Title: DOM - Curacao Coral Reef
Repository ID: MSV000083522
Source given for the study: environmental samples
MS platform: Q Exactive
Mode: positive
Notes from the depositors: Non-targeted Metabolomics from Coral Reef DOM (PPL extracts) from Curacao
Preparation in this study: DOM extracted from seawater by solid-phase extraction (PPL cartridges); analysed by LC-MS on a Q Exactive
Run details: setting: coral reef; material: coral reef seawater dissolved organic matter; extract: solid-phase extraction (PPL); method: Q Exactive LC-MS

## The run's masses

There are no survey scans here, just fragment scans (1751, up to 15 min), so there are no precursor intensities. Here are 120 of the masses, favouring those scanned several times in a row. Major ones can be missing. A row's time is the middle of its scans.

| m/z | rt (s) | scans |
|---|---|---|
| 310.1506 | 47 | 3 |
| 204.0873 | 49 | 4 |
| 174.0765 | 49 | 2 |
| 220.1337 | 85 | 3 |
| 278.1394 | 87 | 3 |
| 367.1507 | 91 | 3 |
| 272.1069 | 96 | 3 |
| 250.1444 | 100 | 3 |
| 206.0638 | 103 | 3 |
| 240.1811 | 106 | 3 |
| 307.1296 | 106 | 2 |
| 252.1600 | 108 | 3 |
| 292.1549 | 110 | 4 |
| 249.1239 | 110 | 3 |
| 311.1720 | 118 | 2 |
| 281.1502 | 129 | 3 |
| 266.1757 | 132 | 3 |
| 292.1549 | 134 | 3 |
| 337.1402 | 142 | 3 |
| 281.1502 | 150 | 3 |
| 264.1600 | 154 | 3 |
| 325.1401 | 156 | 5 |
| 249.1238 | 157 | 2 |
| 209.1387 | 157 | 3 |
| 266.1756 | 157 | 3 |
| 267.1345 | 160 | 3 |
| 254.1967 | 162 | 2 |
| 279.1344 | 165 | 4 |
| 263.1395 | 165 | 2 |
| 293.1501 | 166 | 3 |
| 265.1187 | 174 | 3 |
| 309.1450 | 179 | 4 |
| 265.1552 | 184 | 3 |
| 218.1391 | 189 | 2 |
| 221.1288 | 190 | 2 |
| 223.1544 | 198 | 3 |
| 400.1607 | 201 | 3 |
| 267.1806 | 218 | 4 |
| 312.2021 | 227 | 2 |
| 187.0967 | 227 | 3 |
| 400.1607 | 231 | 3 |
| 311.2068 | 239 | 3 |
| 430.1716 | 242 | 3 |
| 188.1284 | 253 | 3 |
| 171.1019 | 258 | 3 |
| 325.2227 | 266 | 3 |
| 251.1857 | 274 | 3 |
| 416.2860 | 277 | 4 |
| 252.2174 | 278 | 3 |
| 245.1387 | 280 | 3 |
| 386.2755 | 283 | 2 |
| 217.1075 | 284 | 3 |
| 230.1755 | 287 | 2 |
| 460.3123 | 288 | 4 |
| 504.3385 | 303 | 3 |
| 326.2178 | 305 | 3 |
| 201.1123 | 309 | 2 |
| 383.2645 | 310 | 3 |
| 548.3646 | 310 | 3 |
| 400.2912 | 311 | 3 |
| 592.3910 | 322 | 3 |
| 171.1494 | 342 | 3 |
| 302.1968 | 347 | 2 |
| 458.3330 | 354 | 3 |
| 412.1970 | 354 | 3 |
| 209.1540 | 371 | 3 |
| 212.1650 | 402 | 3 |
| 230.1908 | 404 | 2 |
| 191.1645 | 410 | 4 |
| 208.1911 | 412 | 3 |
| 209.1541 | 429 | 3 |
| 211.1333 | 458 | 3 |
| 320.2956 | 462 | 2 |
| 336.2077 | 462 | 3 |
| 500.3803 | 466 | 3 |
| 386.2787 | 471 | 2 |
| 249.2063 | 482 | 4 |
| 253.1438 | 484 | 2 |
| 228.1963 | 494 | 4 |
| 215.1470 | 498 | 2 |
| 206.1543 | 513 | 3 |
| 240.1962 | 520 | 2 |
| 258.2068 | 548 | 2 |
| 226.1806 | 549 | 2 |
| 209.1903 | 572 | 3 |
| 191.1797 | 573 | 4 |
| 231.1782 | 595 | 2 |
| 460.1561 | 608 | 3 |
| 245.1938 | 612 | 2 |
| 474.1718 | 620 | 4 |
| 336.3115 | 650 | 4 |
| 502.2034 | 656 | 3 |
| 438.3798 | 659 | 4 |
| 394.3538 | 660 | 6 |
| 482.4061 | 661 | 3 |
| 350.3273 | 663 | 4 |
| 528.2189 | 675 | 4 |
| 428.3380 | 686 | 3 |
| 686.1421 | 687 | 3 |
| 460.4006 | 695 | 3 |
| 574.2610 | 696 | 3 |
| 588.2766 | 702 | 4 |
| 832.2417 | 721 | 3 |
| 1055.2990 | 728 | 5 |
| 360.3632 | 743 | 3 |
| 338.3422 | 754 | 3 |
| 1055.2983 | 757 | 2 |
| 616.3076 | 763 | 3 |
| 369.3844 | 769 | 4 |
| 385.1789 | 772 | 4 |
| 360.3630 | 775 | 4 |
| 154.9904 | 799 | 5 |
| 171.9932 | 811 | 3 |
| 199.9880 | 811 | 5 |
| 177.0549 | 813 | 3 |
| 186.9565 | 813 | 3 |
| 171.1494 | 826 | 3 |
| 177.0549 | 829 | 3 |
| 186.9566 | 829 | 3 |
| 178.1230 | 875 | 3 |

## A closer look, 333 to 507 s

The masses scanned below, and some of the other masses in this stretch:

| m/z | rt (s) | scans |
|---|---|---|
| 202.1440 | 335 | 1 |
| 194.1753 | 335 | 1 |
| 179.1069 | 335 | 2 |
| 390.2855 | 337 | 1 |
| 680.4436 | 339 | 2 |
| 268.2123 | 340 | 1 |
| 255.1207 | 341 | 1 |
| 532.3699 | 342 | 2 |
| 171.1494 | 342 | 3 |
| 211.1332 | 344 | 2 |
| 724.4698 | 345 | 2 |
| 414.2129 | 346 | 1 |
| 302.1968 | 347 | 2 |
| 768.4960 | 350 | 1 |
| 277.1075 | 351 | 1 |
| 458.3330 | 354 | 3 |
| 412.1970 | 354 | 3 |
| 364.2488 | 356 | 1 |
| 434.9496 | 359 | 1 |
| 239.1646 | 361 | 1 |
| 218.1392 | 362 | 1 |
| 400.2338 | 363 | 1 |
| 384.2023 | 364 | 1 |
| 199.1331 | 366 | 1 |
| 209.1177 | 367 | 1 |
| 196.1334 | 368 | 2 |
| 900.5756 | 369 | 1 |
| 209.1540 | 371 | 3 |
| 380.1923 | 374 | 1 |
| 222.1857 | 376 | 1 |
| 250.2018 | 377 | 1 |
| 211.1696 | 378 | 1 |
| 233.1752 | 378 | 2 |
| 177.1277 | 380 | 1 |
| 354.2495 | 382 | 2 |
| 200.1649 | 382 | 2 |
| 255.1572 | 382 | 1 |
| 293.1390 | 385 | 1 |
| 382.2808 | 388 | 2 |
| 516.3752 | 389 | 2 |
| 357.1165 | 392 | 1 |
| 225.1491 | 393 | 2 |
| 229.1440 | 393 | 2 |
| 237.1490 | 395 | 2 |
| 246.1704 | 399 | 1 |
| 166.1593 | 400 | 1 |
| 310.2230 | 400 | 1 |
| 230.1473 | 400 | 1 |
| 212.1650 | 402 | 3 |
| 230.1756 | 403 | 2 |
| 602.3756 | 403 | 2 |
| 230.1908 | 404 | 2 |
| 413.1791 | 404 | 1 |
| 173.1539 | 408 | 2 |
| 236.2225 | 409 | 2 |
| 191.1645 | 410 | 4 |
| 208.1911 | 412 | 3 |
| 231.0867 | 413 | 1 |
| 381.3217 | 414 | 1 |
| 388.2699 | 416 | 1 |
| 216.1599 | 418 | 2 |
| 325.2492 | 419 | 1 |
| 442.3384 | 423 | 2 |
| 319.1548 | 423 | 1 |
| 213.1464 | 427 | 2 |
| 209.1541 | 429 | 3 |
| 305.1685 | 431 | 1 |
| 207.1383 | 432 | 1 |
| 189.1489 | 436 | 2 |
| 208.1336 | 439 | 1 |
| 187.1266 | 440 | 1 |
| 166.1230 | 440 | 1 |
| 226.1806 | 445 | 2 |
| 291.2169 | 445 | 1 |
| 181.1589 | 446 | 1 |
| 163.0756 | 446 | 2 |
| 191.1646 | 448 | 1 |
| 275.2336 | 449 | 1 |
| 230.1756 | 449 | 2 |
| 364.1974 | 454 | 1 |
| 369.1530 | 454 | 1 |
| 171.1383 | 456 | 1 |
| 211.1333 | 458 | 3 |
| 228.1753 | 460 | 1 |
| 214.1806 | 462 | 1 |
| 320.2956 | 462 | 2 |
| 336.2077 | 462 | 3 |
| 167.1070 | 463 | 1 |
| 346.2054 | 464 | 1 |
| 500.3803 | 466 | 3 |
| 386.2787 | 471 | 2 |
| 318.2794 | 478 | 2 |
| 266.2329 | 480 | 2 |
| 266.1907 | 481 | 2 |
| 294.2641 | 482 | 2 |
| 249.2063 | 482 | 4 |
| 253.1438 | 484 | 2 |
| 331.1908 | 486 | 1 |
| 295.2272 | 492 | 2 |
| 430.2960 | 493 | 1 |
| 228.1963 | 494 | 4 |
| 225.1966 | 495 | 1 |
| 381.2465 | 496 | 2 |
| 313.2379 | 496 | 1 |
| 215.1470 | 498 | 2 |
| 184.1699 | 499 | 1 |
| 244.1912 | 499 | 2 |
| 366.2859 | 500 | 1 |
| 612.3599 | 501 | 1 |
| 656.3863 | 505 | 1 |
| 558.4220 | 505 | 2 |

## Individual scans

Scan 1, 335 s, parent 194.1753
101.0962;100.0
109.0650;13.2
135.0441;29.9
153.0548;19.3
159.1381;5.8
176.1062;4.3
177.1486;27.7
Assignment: Likely formula C9H20O3 ([M+NH4]+, ion C9H24NO3+). Likely class: Organooxygen compounds.
Annotated peaks: m/z 101.0962 C6H13O+; m/z 159.1381 C9H19O2+ loss of H2O + NH3; m/z 177.1486 C9H21O3+ loss of NH3

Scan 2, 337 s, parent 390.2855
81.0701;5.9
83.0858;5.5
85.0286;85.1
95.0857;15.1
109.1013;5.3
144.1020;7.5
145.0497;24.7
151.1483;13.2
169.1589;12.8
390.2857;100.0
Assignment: [M+H]+ of CAR 13:0;O2, C20H39NO6 (rule-based lipid annotation). Only the carbons, unsaturation and extra oxygens of the chain are known.
Annotated peaks: m/z 81.0701 C6H9+; m/z 83.0858 C6H11+; m/z 85.0286 C4H5O2+; m/z 95.0857 C7H11+; m/z 109.1013 C8H13+; m/z 144.1020 C7H14NO2+; m/z 145.0497 C6H9O4+; m/z 151.1483 C11H19+; m/z 169.1589 C11H21O+; m/z 390.2857 C20H40NO6+ (precursor)

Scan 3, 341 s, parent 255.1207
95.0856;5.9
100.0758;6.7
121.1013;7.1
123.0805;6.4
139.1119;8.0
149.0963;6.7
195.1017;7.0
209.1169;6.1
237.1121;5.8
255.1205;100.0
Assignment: Likely formula C11H20O5 ([M+Na]+, ion C11H20NaO5+). Another ion of the same compound would help confirm this.
Annotated peaks: m/z 95.0856 C7H11+; m/z 121.1013 C9H13+; m/z 123.0805 C8H11O+; m/z 139.1119 C9H15O+; m/z 149.0963 C10H13O+; m/z 195.1017 C11H15O3+; m/z 255.1205 C11H20NaO5+ (precursor)

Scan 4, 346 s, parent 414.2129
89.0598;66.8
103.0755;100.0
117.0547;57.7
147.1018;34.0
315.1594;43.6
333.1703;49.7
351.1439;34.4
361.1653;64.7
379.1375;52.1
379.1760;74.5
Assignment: Best ion formula, uncertain: C20H32NO8+.
Annotated peaks: m/z 89.0598 C4H9O2+; m/z 103.0755 C5H11O2+; m/z 117.0547 C5H9O3+; m/z 147.1018 C7H15O3+; m/z 315.1594 C19H23O4+; m/z 333.1703 C19H25O5+; m/z 351.1439 C18H23O7+; m/z 361.1653 C20H25O6+ loss of 2 H2O + NH3; m/z 379.1760 C20H27O7+ loss of H2O + NH3

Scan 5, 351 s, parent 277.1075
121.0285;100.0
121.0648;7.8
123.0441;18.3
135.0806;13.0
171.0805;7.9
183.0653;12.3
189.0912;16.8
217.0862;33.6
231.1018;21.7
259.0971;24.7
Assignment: Likely formula C15H16O5 ([M+H]+, ion C15H17O5+).
Annotated peaks: m/z 121.0285 C7H5O2+; m/z 121.0648 C8H9O+; m/z 123.0441 C7H7O2+; m/z 135.0806 C9H11O+; m/z 171.0805 C12H11O+; m/z 183.0653 C9H11O4+ loss of C6H6O; m/z 189.0912 C12H13O2+ loss of C3H4O3; m/z 217.0862 C13H13O3+ loss of C2H4O2; m/z 231.1018 C14H15O3+ loss of CH2O2; m/z 259.0971 C15H15O4+ loss of H2O

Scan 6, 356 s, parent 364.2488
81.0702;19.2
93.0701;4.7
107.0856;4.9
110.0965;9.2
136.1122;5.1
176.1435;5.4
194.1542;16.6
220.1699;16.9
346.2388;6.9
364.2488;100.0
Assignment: Ion formula C21H34NO4+; adduct and structure open.
Annotated peaks: m/z 81.0702 C6H9+; m/z 93.0701 C7H9+; m/z 107.0856 C8H11+; m/z 110.0965 C7H12N+; m/z 136.1122 C9H14N+; m/z 176.1435 C12H18N+; m/z 194.1542 C12H20NO+; m/z 220.1699 C14H22NO+; m/z 346.2388 C21H32NO3+ loss of H2O; m/z 364.2488 C21H34NO4+ (precursor)

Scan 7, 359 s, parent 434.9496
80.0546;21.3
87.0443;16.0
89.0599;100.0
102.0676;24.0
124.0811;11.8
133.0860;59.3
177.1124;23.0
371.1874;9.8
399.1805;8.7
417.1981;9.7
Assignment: By mass alone: 133.0860 C6H13O3+, 89.0599 C4H9O2+, 87.0443 C4H7O2+. Often a marker: 133.0860 (polyethylene glycol unit), 89.0599 (polyethylene glycol unit); isomers are possible.

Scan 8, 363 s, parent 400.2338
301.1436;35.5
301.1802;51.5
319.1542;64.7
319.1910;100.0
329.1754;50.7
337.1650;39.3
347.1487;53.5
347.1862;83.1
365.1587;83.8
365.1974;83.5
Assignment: Likely formula C20H30O7 ([M+NH4]+, ion C20H34NO7+).
Annotated peaks: m/z 301.1436 C18H21O4+; m/z 301.1802 C19H25O3+; m/z 319.1542 C18H23O5+; m/z 319.1910 C19H27O4+; m/z 329.1754 C20H25O4+; m/z 337.1650 C18H25O6+; m/z 347.1862 C20H27O5+ loss of 2 H2O + NH3

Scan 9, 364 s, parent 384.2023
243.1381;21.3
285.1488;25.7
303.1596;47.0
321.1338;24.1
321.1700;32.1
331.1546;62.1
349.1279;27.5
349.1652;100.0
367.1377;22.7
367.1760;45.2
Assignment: Likely formula C19H26O7 ([M+NH4]+, ion C19H30NO7+).
Annotated peaks: m/z 243.1381 C16H19O2+; m/z 285.1488 C18H21O3+; m/z 303.1596 C18H23O4+; m/z 321.1338 C17H21O6+; m/z 321.1700 C18H25O5+ loss of CH5NO2; m/z 331.1546 C19H23O5+ loss of 2 H2O + NH3; m/z 349.1652 C19H25O6+ loss of H2O + NH3; m/z 367.1760 C19H27O7+ loss of NH3

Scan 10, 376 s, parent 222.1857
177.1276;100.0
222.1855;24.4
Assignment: Ion formula C14H24NO+; adduct and structure open.
Annotated peaks: m/z 177.1276 C12H17O+ loss of C2H7N; m/z 222.1855 C14H24NO+ (precursor)

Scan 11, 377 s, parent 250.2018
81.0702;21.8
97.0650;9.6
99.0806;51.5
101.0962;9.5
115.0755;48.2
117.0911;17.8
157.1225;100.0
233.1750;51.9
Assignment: Likely formula C12H24O4 ([M+NH4]+, ion C12H28NO4+).
Annotated peaks: m/z 81.0702 C6H9+; m/z 97.0650 C6H9O+; m/z 99.0806 C6H11O+; m/z 101.0962 C6H13O+; m/z 115.0755 C6H11O2+; m/z 117.0911 C6H13O2+; m/z 157.1225 C9H17O2+; m/z 233.1750 C12H25O4+ loss of NH3

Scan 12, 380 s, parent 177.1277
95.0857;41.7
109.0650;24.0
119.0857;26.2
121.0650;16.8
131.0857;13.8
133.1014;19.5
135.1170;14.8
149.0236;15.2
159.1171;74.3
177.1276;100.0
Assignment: Ion formula C12H17O+; adduct and structure open.
Annotated peaks: m/z 95.0857 C7H11+ loss of C5H6O; m/z 109.0650 C7H9O+ loss of C5H8; m/z 119.0857 C9H11+ loss of C3H6O; m/z 121.0650 C8H9O+ loss of C4H8; m/z 131.0857 C10H11+ loss of C2H6O; m/z 133.1014 C10H13+ loss of C2H4O; m/z 135.1170 C10H15+ loss of C2H2O; m/z 159.1171 C12H15+ loss of H2O; m/z 177.1276 C12H17O+ (precursor)

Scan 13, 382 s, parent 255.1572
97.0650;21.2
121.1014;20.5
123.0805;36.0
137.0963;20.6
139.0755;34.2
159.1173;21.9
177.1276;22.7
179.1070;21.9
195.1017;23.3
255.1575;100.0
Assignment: Ion formula C12H24NaO4+; adduct and structure open. Another ion of the same compound would help confirm this.
Annotated peaks: m/z 97.0650 C6H9O+; m/z 121.1014 C9H13+; m/z 123.0805 C8H11O+; m/z 137.0963 C9H13O+; m/z 139.0755 C8H11O2+; m/z 159.1173 C12H15+; m/z 177.1276 C12H17O+; m/z 255.1575 C12H24NaO4+ (precursor)

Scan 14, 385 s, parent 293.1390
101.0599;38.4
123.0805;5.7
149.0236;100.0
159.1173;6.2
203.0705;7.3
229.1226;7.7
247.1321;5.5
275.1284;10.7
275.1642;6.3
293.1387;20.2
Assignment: Ion formula C16H21O5+; adduct and structure open.
Annotated peaks: m/z 101.0599 C5H9O2+; m/z 123.0805 C8H11O+; m/z 149.0236 C8H5O3+; m/z 159.1173 C12H15+; m/z 203.0705 C12H11O3+ loss of C4H10O2; m/z 229.1226 C15H17O2+ loss of CH2O2 + H2O; m/z 247.1321 C15H19O3+ loss of CH2O2; m/z 275.1284 C16H19O4+ loss of H2O; m/z 293.1387 C16H21O5+ (precursor)

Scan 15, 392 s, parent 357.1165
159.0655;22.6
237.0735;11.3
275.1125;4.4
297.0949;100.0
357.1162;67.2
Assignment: Likely formula C14H22O9 ([M+Na]+, ion C14H22NaO9+).
Possible structures for C14H22O9 [M+Na]+ (probability): [2-acetyloxy-3-(2,3-diacetyloxypropoxy)propyl] acetate, CC(=O)OCC(COCC(COC(C)=O)OC(C)=O)OC(C)=O (43%); CC(=O)OCC(COC(C)=O)OCC(COC(C)=O)OC(C)=O (13%); CC(=O)OCC(COC(C)=O)OC(COC(C)=O)COC(C)=O (9%); none of these (35%)
Annotated peaks: m/z 159.0655 C7H11O4+; m/z 237.0735 C10H14NaO5+; m/z 275.1125 C12H19O7+ loss of C2H3NaO2; m/z 297.0949 C12H18NaO7+ loss of C2H4O2; m/z 357.1162 C14H22NaO9+ (precursor)

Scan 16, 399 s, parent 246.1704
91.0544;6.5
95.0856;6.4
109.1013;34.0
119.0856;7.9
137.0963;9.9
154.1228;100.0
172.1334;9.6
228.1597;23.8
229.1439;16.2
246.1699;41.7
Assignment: Ion formula C12H24NO4+; adduct and structure open.
Annotated peaks: m/z 91.0544 C7H7+; m/z 95.0856 C7H11+; m/z 109.1013 C8H13+; m/z 119.0856 C9H11+; m/z 137.0963 C9H13O+; m/z 154.1228 C9H16NO+ loss of C3H8O3; m/z 172.1334 C9H18NO2+ loss of C3H6O2; m/z 228.1597 C12H22NO3+ loss of H2O; m/z 229.1439 C12H21O4+ loss of NH3; m/z 246.1699 C12H24NO4+ (precursor)

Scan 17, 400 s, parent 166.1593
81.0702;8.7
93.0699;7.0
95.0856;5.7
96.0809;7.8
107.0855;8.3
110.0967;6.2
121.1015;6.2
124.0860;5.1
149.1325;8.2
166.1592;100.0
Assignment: Ion formula C11H20N+; adduct and structure open. Possibly formed in the source.
Annotated peaks: m/z 81.0702 C6H9+ loss of C5H11N; m/z 93.0699 C7H9+ loss of C4H11N; m/z 95.0856 C7H11+ loss of C4H9N; m/z 96.0809 C6H10N+ loss of C5H10; m/z 107.0855 C8H11+ loss of C3H9N; m/z 110.0967 C7H12N+ loss of C4H8; m/z 121.1015 C9H13+ loss of C2H7N; m/z 149.1325 C11H17+ loss of NH3; m/z 166.1592 C11H20N+ (precursor)

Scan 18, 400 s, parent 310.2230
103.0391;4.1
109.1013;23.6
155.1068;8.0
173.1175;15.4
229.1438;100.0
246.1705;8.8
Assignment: Ranked ion formulas (unconfirmed): C14H32NO6+ 0.87. If right, neutral C14H28O6, [M+NH4]+. Assuming C14H32NO6+: fragment formulas: 246.1705 C12H24NO4+, 229.1438 C12H21O4+, 155.1068 C9H15O2+, 109.1013 C8H13+, 103.0391 C4H7O3+.

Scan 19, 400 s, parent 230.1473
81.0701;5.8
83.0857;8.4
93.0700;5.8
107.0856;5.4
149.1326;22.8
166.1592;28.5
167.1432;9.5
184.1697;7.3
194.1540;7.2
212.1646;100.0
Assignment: Ion formula C12H21O4+; adduct and structure open. What was isolated is the M+1 isotope of that ion.

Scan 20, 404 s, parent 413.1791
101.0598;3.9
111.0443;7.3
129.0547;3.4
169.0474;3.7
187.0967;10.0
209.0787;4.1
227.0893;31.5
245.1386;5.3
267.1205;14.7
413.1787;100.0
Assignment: Likely formula C18H30O9 ([M+Na]+, ion C18H30NaO9+).
Annotated peaks: m/z 101.0598 C5H9O2+; m/z 111.0443 C6H7O2+; m/z 129.0547 C6H9O3+; m/z 169.0474 C6H10NaO4+; m/z 187.0967 C9H15O4+; m/z 209.0787 C9H14NaO4+; m/z 227.0893 C9H16NaO5+; m/z 245.1386 C12H21O5+; m/z 267.1205 C12H20NaO5+; m/z 413.1787 C18H30NaO9+ (precursor)

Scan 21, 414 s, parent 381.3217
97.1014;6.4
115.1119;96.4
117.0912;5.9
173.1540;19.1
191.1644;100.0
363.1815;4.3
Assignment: Ion formula C20H45O6+; adduct and structure open. Likely class: Organooxygen compounds.
Annotated peaks: m/z 97.1014 C7H13+; m/z 115.1119 C7H15O+; m/z 117.0912 C6H13O2+; m/z 173.1540 C10H21O2+; m/z 191.1644 C10H23O3+

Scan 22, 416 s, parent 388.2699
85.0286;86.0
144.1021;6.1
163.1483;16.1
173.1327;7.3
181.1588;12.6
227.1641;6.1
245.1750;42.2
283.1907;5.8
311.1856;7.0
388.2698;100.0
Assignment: acylcarnitine; CAR 13:1;O2; C20H37NO6; [M+H]+. Only the carbons, unsaturation and extra oxygens of the chain are known.
Annotated peaks: m/z 85.0286 C4H5O2+; m/z 144.1021 C7H14NO2+; m/z 163.1483 C12H19+; m/z 173.1327 C13H17+; m/z 181.1588 C12H21O+; m/z 227.1641 C13H23O3+; m/z 245.1750 C13H25O4+; m/z 283.1907 C16H27O4+; m/z 311.1856 C17H27O5+; m/z 388.2698 C20H38NO6+ (precursor)

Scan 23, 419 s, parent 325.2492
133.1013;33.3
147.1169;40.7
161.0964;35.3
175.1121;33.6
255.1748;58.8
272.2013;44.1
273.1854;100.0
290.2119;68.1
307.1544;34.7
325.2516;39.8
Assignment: Best ion formula, uncertain: C18H33N2O3+. This spectrum alone may not be enough to confirm it.
Annotated peaks: m/z 133.1013 C10H13+; m/z 147.1169 C11H15+; m/z 161.0964 C11H13O+; m/z 175.1121 C12H15O+; m/z 272.2013 C18H26NO+ loss of 2 H2O + NH3; m/z 290.2119 C18H28NO2+ loss of H2O + NH3; m/z 325.2516 C18H33N2O3+ (precursor)

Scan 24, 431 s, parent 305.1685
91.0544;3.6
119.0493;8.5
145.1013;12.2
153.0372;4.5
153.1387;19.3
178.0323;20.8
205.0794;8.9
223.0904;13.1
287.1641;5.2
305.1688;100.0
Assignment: By mass alone: 153.1387 C9H17N2+, 145.1013 C11H13+, 91.0544 C7H7+. Often a marker: 91.0544 (benzyl or tropylium); isomers are possible. Ranked ion formulas (unconfirmed): C17H25N2OS+ 0.25.

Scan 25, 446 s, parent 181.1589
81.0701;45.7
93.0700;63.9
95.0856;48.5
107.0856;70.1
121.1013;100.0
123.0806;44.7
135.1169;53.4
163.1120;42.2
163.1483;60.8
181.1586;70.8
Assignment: Ion formula C12H21O+; adduct and structure open.
Annotated peaks: m/z 81.0701 C6H9+; m/z 93.0700 C7H9+ loss of C5H12O; m/z 95.0856 C7H11+ loss of C5H10O; m/z 107.0856 C8H11+ loss of C4H10O; m/z 121.1013 C9H13+ loss of C3H8O; m/z 123.0806 C8H11O+ loss of C4H10; m/z 135.1169 C10H15+ loss of C2H6O; m/z 163.1483 C12H19+ loss of H2O; m/z 181.1586 C12H21O+ (precursor)

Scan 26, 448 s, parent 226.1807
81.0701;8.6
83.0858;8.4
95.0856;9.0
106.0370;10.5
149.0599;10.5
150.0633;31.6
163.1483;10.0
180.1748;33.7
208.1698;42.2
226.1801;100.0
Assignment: Ion formula C13H24NO2+; adduct and structure open.
Annotated peaks: m/z 81.0701 C6H9+; m/z 83.0858 C6H11+; m/z 95.0856 C7H11+; m/z 163.1483 C12H19+ loss of CH5NO2; m/z 180.1748 C12H22N+ loss of CH2O2; m/z 208.1698 C13H22NO+ loss of H2O; m/z 226.1801 C13H24NO2+ (precursor)

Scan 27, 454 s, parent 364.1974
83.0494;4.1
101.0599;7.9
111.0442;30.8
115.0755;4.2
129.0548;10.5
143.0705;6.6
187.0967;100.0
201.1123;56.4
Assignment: Likely formula C16H26O8 ([M+NH4]+, ion C16H30NO8+). Likely class: Carboxylic acids and derivatives.
Annotated peaks: m/z 83.0494 C5H7O+; m/z 101.0599 C5H9O2+; m/z 111.0442 C6H7O2+; m/z 115.0755 C6H11O2+; m/z 129.0548 C6H9O3+; m/z 143.0705 C7H11O3+; m/z 187.0967 C9H15O4+; m/z 201.1123 C10H17O4+

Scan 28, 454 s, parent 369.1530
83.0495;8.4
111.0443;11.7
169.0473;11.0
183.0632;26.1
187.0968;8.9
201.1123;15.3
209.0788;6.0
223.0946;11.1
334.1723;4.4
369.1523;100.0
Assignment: Comes out with scan 27, and together they fit one molecule, C16H26O8, as [M+NH4]+ there and [M+Na]+ here. So this ion is probably C16H26NaO8+.
Annotated peaks: m/z 83.0495 C5H7O+; m/z 111.0443 C6H7O2+; m/z 169.0473 C6H10NaO4+; m/z 183.0632 C7H12NaO4+; m/z 187.0968 C9H15O4+; m/z 201.1123 C10H17O4+; m/z 209.0788 C9H14NaO4+; m/z 223.0946 C10H16NaO4+; m/z 369.1523 C16H26NaO8+ (precursor)

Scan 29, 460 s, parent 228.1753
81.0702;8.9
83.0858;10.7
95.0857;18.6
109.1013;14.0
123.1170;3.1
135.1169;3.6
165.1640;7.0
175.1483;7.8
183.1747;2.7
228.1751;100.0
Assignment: Ion formula C16H22N+; adduct and structure open. Likely class: Quinolines and derivatives.
Annotated peaks: m/z 81.0702 C6H9+; m/z 83.0858 C6H11+; m/z 95.0857 C7H11+; m/z 109.1013 C8H13+; m/z 123.1170 C9H15+; m/z 135.1169 C10H15+ loss of C6H7N; m/z 175.1483 C13H19+ loss of C3H3N; m/z 228.1751 C16H22N+ (precursor)

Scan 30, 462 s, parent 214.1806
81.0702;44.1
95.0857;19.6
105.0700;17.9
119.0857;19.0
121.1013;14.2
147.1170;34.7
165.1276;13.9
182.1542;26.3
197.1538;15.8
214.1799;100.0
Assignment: Ion formula C12H24NO2+; adduct and structure open.
Annotated peaks: m/z 81.0702 C6H9+; m/z 95.0857 C7H11+; m/z 105.0700 C8H9+; m/z 119.0857 C9H11+; m/z 121.1013 C9H13+; m/z 147.1170 C11H15+; m/z 165.1276 C11H17O+; m/z 182.1542 C11H20NO+ loss of CH4O; m/z 197.1538 C12H21O2+ loss of NH3; m/z 214.1799 C12H24NO2+ (precursor)

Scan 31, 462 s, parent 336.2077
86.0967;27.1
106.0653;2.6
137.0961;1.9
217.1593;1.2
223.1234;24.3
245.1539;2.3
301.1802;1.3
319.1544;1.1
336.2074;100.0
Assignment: Ion formula C21H26N3O+; adduct and structure open.
Annotated peaks: m/z 86.0967 C5H12N+; m/z 106.0653 C7H8N+; m/z 137.0961 C9H13O+; m/z 217.1593 C15H21O+; m/z 223.1234 C15H15N2+; m/z 336.2074 C21H26N3O+ (precursor)

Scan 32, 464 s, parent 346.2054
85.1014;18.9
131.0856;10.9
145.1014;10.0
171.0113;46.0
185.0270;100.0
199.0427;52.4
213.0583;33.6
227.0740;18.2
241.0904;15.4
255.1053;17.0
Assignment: Best ion formula, uncertain: C17H32NO4S+.
Annotated peaks: m/z 85.1014 C6H13+; m/z 131.0856 C10H11+; m/z 145.1014 C11H13+; m/z 171.0113 C7H7O3S+; m/z 185.0270 C8H9O3S+

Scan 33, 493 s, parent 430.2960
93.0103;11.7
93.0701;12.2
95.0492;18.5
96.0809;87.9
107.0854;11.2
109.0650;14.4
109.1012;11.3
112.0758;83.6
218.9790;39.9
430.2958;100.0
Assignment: Ion formula C26H40NO4+; adduct and structure open.
Annotated peaks: m/z 93.0701 C7H9+; m/z 95.0492 C6H7O+; m/z 96.0809 C6H10N+; m/z 107.0854 C8H11+; m/z 109.0650 C7H9O+; m/z 109.1012 C8H13+; m/z 112.0758 C6H10NO+; m/z 430.2958 C26H40NO4+ (precursor)

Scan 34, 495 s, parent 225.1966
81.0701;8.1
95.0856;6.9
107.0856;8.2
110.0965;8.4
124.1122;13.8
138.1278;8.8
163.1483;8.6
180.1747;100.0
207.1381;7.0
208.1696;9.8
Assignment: Ion formula C13H25N2O+; adduct and structure open.
Annotated peaks: m/z 81.0701 C6H9+; m/z 95.0856 C7H11+; m/z 107.0856 C8H11+; m/z 110.0965 C7H12N+; m/z 124.1122 C8H14N+; m/z 138.1278 C9H16N+ loss of C4H9NO; m/z 163.1483 C12H19+ loss of CH6N2O; m/z 180.1747 C12H22N+ loss of CH3NO; m/z 208.1696 C13H22NO+ loss of NH3

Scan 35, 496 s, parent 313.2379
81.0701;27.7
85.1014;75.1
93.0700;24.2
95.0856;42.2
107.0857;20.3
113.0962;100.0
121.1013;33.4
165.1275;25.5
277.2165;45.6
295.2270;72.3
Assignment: Ion formula C18H33O4+; adduct and structure open.
Annotated peaks: m/z 81.0701 C6H9+; m/z 85.1014 C6H13+; m/z 93.0700 C7H9+; m/z 95.0856 C7H11+; m/z 107.0857 C8H11+; m/z 113.0962 C7H13O+; m/z 121.1013 C9H13+; m/z 165.1275 C11H17O+; m/z 277.2165 C18H29O2+ loss of 2 H2O; m/z 295.2270 C18H31O3+ loss of H2O

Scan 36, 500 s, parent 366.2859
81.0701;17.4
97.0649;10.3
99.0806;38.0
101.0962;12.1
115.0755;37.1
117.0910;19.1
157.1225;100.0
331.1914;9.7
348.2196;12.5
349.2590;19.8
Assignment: Likely formula C18H36O6 ([M+NH4]+, ion C18H40NO6+).
Annotated peaks: m/z 81.0701 C6H9+; m/z 97.0649 C6H9O+; m/z 99.0806 C6H11O+; m/z 101.0962 C6H13O+; m/z 115.0755 C6H11O2+; m/z 117.0910 C6H13O2+; m/z 157.1225 C9H17O2+; m/z 349.2590 C18H37O6+ loss of NH3

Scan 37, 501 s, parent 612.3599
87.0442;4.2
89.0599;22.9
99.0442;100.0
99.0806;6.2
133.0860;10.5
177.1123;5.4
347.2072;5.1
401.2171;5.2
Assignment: Likely formula C28H50O13 ([M+NH4]+, ion C28H54NO13+). Likely class: Carboxylic acids and derivatives.
Annotated peaks: m/z 87.0442 C4H7O2+; m/z 89.0599 C4H9O2+; m/z 99.0442 C5H7O2+; m/z 99.0806 C6H11O+; m/z 133.0860 C6H13O3+; m/z 177.1123 C8H17O4+; m/z 347.2072 C17H31O7+

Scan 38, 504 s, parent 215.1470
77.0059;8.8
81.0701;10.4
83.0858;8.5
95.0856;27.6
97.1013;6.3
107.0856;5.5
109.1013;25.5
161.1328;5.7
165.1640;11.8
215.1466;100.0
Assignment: Likely formula C12H22OS ([M+H]+, ion C12H23OS+).
Annotated peaks: m/z 77.0059 C2H5OS+; m/z 81.0701 C6H9+; m/z 83.0858 C6H11+; m/z 95.0856 C7H11+; m/z 97.1013 C7H13+; m/z 107.0856 C8H11+; m/z 109.1013 C8H13+; m/z 161.1328 C12H17+; m/z 165.1640 C12H21+ loss of H2OS; m/z 215.1466 C12H23OS+ (precursor)

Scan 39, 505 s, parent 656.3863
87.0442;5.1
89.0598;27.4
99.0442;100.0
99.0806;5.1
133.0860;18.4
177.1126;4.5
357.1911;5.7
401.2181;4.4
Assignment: Likely formula C30H54O14 ([M+NH4]+, ion C30H58NO14+). Likely class: Carboxylic acids and derivatives.
Annotated peaks: m/z 87.0442 C4H7O2+; m/z 89.0598 C4H9O2+; m/z 99.0442 C5H7O2+; m/z 99.0806 C6H11O+; m/z 133.0860 C6H13O3+; m/z 177.1126 C8H17O4+; m/z 357.1911 C18H29O7+

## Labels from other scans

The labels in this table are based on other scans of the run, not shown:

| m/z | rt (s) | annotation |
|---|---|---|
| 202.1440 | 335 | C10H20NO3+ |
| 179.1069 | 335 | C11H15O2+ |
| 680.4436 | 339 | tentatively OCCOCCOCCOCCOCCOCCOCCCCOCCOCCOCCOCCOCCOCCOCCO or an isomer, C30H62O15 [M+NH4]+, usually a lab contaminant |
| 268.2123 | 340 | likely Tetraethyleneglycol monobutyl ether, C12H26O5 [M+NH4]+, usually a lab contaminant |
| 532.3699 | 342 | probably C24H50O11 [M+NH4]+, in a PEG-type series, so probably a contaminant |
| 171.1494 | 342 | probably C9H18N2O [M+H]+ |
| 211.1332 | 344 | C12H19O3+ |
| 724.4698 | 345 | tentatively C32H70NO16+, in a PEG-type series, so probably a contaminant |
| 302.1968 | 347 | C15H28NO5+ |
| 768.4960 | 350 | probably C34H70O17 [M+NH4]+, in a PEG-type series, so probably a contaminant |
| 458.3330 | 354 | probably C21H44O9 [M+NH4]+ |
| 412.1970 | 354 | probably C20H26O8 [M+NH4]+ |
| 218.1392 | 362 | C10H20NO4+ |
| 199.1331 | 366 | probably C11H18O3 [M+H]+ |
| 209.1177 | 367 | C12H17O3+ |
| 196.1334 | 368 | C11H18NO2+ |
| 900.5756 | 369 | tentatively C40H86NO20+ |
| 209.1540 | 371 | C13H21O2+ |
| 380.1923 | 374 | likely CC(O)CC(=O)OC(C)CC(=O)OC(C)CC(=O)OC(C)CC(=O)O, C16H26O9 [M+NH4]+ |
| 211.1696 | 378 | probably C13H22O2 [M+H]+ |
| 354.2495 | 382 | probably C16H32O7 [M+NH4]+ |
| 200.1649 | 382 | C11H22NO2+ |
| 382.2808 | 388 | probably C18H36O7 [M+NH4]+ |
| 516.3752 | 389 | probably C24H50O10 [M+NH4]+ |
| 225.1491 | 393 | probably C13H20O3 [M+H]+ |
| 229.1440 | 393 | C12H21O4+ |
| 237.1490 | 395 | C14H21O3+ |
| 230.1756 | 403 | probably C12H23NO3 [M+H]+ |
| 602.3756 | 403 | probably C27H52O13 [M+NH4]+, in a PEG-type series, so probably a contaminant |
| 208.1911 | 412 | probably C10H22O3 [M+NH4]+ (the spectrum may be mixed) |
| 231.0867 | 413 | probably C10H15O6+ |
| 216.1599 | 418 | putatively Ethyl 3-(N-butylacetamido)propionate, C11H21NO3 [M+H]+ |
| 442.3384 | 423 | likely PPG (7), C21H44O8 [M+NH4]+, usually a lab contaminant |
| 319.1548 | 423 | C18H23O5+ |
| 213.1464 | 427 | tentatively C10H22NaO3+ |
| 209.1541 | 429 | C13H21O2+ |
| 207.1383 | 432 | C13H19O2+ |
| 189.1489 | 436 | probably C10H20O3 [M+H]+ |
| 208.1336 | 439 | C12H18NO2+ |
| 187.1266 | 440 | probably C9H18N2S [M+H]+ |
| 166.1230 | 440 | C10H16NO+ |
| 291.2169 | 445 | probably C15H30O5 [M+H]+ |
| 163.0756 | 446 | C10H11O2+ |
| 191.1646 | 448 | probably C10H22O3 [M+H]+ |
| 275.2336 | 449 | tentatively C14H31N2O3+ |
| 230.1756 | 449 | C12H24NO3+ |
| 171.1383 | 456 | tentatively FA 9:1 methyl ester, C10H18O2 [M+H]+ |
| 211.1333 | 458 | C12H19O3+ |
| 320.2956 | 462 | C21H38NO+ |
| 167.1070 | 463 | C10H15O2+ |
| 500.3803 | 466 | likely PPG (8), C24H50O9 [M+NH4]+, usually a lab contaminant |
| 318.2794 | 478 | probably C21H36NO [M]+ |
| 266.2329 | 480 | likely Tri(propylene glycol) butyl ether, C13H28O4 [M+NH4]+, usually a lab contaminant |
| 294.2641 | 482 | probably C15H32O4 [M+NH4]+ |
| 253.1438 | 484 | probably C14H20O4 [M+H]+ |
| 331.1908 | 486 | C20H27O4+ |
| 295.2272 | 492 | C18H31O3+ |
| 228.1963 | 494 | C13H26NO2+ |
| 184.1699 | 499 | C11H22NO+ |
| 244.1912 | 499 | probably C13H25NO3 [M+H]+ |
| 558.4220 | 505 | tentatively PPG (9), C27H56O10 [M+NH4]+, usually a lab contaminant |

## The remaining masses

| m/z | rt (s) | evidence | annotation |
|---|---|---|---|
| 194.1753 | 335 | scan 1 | probably C9H20O3 [M+NH4]+ |
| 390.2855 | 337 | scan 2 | CAR 13:0;O2, C20H39NO6 [M+H]+ |
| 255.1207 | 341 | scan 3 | probably C11H20O5 [M+Na]+ |
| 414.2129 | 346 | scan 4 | tentatively C20H32NO8+ |
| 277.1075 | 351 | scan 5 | probably C15H16O5 [M+H]+ |
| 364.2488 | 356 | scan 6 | C21H34NO4+ |
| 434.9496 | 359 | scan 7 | not assigned |
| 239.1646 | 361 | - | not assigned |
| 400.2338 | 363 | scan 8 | probably C20H30O7 [M+NH4]+ |
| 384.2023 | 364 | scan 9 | probably C19H26O7 [M+NH4]+ |
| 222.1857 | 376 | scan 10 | C14H24NO+ |
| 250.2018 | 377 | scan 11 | probably C12H24O4 [M+NH4]+ |
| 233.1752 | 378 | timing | probably [M+H]+ of the molecule that gives 250.2018 (C12H24O4) |
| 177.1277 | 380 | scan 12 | C12H17O+ |
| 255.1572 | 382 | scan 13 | probably C12H24NaO4+ |
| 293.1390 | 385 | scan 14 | C16H21O5+ |
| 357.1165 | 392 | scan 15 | probably C14H22O9 [M+Na]+ |
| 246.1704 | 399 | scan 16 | C12H24NO4+ |
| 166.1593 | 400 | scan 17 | C11H20N+ |
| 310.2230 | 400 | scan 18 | not assigned |
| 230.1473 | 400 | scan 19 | perhaps an isotope peak of C12H21O4+ |
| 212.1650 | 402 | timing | probably [M+H-H2O]+ of the molecule that gives 230.1756 (C12H23NO3) |
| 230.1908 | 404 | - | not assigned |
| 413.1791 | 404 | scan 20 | probably C18H30O9 [M+Na]+ |
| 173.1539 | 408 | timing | probably [M+H-H2O]+ of the molecule that gives 208.1911 (C10H22O3) |
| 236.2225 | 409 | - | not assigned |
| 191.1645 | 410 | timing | probably [M+H]+ of the molecule that gives 208.1911 (C10H22O3) |
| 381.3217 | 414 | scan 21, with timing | probably [2M+H]+ of the molecule that gives 208.1911 (C10H22O3) |
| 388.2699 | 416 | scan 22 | CAR 13:1;O2, C20H37NO6 [M+H]+ |
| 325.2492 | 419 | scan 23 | tentatively C18H33N2O3+ |
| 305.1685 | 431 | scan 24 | not assigned |
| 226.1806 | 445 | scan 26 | C13H24NO2+ |
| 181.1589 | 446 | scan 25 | C12H21O+ |
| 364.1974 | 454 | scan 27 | probably C16H26O8 [M+NH4]+ |
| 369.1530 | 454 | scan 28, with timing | probably [M+Na]+ of the molecule that gives 364.1974 (C16H26O8) |
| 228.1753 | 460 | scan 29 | C16H22N+ |
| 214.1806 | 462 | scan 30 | C12H24NO2+ |
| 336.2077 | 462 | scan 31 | C21H26N3O+ |
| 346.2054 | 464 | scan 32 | tentatively C17H32NO4S+ |
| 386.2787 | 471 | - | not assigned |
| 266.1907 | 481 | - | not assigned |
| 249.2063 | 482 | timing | probably [M+H]+ of the molecule that gives 266.2329 (likely Tri(propylene glycol) butyl ether), usually a lab contaminant |
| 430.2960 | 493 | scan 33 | C26H40NO4+ |
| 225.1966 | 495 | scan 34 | C13H25N2O+ |
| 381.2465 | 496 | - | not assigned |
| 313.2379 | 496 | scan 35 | C18H33O4+ |
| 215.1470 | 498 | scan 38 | probably C12H22OS [M+H]+ |
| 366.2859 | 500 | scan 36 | probably C18H36O6 [M+NH4]+ |
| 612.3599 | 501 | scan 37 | probably C28H50O13 [M+NH4]+ |
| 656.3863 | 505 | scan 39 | probably C30H54O14 [M+NH4]+ |

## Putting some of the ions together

- At 377 s, 2 masses probably come from one molecule, C12H24O4: 250.2018 [M+NH4]+ and 233.1752 [M+H]+.
- At 403 s, 2 masses probably come from one molecule, C12H23NO3: 230.1756 [M+H]+ and 212.1650 [M+H-H2O]+.
- At 412 s, 4 masses probably come from one molecule, C10H22O3: 208.1911 [M+NH4]+, 191.1645 [M+H]+, 173.1539 [M+H-H2O]+ and 381.3217 [2M+H]+.
- At 454 s, 2 masses probably come from one molecule, C16H26O8: 364.1974 [M+NH4]+ and 369.1530 [M+Na]+.
- At 480 s, 2 masses probably come from one molecule, likely Tri(propylene glycol) butyl ether (C13H28O4), usually a lab contaminant: 266.2329 [M+NH4]+ and 249.2063 [M+H]+.